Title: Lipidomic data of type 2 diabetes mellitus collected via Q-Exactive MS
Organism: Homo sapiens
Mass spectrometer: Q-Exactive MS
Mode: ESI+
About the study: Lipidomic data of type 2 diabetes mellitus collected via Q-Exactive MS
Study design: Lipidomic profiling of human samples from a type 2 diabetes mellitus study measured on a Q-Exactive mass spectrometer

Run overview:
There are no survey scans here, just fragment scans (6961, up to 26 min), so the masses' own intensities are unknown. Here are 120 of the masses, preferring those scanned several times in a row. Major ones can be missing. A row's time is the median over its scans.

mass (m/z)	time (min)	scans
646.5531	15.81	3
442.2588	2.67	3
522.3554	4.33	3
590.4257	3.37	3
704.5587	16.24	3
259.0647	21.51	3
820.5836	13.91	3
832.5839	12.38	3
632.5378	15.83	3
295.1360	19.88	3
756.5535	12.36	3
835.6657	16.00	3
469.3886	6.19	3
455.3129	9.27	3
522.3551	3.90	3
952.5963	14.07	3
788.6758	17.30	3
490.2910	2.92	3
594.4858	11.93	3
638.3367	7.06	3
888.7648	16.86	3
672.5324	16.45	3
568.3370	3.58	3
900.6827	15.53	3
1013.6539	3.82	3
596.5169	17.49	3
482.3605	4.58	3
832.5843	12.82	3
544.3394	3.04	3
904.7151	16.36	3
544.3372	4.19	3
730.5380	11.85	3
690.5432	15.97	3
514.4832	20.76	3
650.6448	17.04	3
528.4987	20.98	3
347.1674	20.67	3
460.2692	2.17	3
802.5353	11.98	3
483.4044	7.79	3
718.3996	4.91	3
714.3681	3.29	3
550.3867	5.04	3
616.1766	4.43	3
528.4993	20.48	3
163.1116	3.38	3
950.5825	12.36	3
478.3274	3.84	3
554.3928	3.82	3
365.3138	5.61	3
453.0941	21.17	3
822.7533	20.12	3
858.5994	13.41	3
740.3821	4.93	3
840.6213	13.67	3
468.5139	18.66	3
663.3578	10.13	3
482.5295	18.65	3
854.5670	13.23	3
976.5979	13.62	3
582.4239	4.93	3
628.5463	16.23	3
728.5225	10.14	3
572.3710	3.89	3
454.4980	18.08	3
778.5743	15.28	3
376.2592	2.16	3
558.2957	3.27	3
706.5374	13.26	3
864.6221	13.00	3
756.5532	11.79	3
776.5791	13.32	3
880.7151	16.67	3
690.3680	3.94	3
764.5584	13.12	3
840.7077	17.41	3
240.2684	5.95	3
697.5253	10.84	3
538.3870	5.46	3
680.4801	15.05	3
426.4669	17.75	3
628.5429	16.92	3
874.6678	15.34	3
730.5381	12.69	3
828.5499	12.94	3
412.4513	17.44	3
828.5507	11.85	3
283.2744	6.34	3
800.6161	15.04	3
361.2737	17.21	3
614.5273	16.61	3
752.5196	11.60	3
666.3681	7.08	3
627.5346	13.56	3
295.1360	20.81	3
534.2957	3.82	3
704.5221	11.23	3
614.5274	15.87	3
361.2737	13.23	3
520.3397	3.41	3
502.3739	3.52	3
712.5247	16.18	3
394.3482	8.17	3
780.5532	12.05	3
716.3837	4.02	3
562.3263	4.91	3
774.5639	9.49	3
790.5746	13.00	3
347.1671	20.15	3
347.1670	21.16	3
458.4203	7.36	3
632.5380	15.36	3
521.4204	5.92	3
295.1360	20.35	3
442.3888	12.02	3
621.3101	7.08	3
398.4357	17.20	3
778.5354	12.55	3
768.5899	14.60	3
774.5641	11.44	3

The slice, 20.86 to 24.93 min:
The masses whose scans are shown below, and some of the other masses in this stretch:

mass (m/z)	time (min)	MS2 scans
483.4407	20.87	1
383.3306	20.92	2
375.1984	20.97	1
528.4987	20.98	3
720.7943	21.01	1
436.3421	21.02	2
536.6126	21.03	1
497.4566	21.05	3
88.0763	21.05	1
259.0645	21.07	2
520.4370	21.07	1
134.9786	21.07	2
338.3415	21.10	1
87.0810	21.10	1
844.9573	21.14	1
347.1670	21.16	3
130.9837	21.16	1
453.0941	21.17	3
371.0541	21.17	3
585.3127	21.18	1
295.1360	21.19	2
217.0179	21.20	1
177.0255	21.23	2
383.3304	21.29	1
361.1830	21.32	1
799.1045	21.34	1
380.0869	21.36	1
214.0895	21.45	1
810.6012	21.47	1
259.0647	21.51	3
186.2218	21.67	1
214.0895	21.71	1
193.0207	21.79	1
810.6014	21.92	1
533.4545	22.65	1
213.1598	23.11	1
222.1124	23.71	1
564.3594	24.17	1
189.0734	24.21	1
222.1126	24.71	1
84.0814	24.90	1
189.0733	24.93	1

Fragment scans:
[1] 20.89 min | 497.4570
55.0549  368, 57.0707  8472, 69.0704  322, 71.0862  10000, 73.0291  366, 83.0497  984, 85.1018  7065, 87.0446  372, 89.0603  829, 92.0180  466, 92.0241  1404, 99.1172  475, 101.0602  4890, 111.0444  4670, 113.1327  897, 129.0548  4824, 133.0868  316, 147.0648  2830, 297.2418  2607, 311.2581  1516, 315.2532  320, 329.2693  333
Ion formula C31H61O4+; adduct and structure open. Confidence 0.99. Likely class: Fatty Acyls.
Peak assignments:
  m/z 57.0707 C4H9+
  m/z 71.0862 C5H11+
  m/z 83.0497 C5H7O+
  m/z 85.1018 C6H13+
  m/z 99.1172 C7H15+
  m/z 101.0602 C5H9O2+
  m/z 111.0444 C6H7O2+
  m/z 113.1327 C8H17+
  m/z 129.0548 C6H9O3+
  m/z 147.0648 C6H11O4+
  m/z 311.2581 C19H35O3+

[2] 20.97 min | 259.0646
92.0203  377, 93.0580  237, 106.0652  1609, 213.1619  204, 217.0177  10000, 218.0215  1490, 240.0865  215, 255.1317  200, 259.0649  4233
Precursor loses C3H6 to 217.0177. Fragments with one fitting formula: 106.0652 C7H8N+. No confident formula. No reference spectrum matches.

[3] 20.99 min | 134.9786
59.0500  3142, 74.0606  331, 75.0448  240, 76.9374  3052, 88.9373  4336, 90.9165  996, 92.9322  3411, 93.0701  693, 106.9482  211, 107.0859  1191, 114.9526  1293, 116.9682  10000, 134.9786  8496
Likely inorganic or metal-containing ion. Confidence 0.80.

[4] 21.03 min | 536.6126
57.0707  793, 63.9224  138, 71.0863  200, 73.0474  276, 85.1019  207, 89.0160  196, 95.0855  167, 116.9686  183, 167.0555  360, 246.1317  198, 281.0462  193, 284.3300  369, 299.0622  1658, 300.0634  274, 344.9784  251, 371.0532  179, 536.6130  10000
Ion formula C37H78N+; adduct and structure open.

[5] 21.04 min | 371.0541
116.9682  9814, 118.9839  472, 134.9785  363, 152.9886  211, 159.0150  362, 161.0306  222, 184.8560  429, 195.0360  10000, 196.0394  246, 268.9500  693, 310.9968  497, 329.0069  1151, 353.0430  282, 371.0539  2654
Likely metal adduct ion. Confidence 0.78.

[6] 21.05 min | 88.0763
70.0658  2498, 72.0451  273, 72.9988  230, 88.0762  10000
Ion formula C4H10NO+; adduct and structure open. Confidence 0.92.
Chance of each structure:
  Diethanolamine, OCCNCCO as [M+H-H2O]+ 0.28
  1,2-dimethylaziridin-2-ol, CN1CC1(C)O as [M+H]+ 0.05
  2-(1-Aziridinyl)ethanol, OCCN1CC1 as [M+H]+ 0.04
  not listed 0.63
Peak assignments:
  m/z 70.0658 C4H8N+ loss of H2O
  m/z 72.0451 C3H6NO+ loss of CH4
  m/z 88.0762 C4H10NO+ (precursor)

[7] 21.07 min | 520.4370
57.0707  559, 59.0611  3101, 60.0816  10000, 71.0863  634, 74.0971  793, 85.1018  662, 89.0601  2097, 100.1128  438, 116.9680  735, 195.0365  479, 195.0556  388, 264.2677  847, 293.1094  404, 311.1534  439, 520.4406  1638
Fragments with one fitting formula: 89.0601 C4H9O2+, 85.1018 C6H13+, 74.0971 C4H12N+. Often a marker: 89.0601 (polyethylene glycol unit); isomers are possible. No confident formula. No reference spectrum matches.

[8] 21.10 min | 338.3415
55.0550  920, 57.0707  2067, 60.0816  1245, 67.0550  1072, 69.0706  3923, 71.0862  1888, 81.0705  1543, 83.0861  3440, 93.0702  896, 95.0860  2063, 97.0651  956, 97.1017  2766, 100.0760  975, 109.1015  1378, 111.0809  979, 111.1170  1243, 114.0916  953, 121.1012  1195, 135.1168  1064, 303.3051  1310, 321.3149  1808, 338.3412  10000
Likely formula C22H43NO ([M+H]+, ion C22H44NO+). Confidence 0.93. Likely class: Fatty Acyls.
Peak assignments:
  m/z 55.0550 C4H7+
  m/z 57.0707 C4H9+
  m/z 60.0816 C3H10N+
  m/z 67.0550 C5H7+
  m/z 69.0706 C5H9+
  m/z 71.0862 C5H11+
  m/z 81.0705 C6H9+
  m/z 83.0861 C6H11+
  m/z 93.0702 C7H9+
  m/z 95.0860 C7H11+
  m/z 97.0651 C6H9O+
  m/z 97.1017 C7H13+
  m/z 100.0760 C5H10NO+
  m/z 109.1015 C8H13+
  m/z 111.0809 C7H11O+
  m/z 111.1170 C8H15+
  m/z 114.0916 C6H12NO+
  m/z 121.1012 C9H13+
  m/z 135.1168 C10H15+
  m/z 303.3051 C22H39+ loss of H2O + NH3
  m/z 338.3412 C22H44NO+ (precursor)

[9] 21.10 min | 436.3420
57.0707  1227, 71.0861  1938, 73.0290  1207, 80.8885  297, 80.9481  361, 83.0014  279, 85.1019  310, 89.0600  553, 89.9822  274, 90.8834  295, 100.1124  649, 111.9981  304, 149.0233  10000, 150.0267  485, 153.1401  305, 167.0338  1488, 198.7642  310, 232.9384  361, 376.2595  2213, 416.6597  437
[M+NH4]+ of C26H42O4; a weak lead is Diisononyl phthalate, CC(C)CCCCCCOC(=O)c1ccccc1C(=O)OCCCCCCC(C)C or something close to it. Confidence 0.53. Likely class: Benzene and substituted derivatives.
Peak assignments:
  m/z 57.0707 C4H9+
  m/z 71.0861 C5H11+
  m/z 73.0290 C3H5O2+
  m/z 149.0233 C8H5O3+
  m/z 167.0338 C8H7O4+

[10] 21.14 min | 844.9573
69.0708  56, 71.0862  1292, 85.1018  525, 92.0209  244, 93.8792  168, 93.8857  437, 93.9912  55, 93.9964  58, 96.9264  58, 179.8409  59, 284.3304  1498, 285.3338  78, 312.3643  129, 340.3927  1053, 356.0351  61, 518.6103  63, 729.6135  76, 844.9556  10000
Fragments with one fitting formula: 85.1018 C6H13+, 71.0862 C5H11+. No confident formula. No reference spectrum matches.

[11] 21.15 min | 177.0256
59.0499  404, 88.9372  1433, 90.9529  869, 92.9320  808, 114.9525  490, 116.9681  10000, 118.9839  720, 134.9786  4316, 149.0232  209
Likely inorganic or metal-containing ion. Confidence 0.80.

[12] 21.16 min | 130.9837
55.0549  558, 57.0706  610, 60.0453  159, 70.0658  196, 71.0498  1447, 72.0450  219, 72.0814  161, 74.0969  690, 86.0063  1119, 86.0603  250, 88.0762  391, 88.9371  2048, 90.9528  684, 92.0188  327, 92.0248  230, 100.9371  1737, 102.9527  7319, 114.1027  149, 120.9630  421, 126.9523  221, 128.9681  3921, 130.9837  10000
Precursor loses C2H4 to 102.9527, C3H6 to 88.9371. No confident formula. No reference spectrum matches.

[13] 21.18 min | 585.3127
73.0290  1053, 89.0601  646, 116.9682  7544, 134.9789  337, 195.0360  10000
Fragments with one fitting formula: 89.0601 C4H9O2+, 73.0290 C3H5O2+. No confident formula. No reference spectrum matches.

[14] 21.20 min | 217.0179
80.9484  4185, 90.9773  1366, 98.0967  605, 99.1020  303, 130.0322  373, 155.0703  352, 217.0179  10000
Likely inorganic or metal-containing ion. Confidence 0.80.

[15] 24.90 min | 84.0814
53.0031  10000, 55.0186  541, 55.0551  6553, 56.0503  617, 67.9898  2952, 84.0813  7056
Ion formula probably C5H10N+.

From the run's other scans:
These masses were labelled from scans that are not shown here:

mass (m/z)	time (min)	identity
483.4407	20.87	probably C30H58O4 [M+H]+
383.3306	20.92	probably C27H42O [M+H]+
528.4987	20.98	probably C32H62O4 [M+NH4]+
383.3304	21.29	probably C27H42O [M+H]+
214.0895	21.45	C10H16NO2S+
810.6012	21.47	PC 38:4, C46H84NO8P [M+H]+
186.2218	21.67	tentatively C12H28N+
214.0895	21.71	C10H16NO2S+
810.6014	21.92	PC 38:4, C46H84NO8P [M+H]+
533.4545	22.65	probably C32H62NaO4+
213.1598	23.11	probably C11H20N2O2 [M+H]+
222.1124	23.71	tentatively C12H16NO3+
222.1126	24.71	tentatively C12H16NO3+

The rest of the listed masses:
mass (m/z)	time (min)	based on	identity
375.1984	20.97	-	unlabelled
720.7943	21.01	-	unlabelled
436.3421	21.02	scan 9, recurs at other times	tentatively Diisononyl phthalate or an isomer, C26H42O4 [M+NH4]+, usually a lab contaminant (perhaps background, or a peak's tail)
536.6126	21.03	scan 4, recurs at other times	probably C37H78N+ (perhaps background, or a peak's tail)
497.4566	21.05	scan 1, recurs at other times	C31H61O4+ (perhaps background, or a peak's tail)
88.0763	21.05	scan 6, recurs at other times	C4H10NO+ (perhaps background, or a peak's tail)
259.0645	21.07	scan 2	unlabelled
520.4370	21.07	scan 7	unlabelled
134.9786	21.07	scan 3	probably an inorganic or metal-containing ion
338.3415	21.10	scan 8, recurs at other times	probably C22H43NO [M+H]+ (perhaps background, or a peak's tail)
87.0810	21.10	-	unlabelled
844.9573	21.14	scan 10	unlabelled
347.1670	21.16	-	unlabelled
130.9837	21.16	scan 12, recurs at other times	unlabelled (perhaps background, or a peak's tail)
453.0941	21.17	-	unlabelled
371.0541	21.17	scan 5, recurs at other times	probably a metal adduct ion (perhaps background, or a peak's tail)
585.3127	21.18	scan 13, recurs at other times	unlabelled (perhaps background, or a peak's tail)
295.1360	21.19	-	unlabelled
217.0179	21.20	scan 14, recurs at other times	probably an inorganic or metal-containing ion (perhaps background, or a peak's tail)
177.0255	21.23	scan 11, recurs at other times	probably an inorganic or metal-containing ion (perhaps background, or a peak's tail)
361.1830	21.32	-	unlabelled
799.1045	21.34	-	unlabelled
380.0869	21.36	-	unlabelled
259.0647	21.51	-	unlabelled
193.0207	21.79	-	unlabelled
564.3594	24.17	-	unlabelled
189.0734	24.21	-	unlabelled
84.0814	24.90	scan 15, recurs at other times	tentatively C5H10N+ (perhaps background, or a peak's tail)
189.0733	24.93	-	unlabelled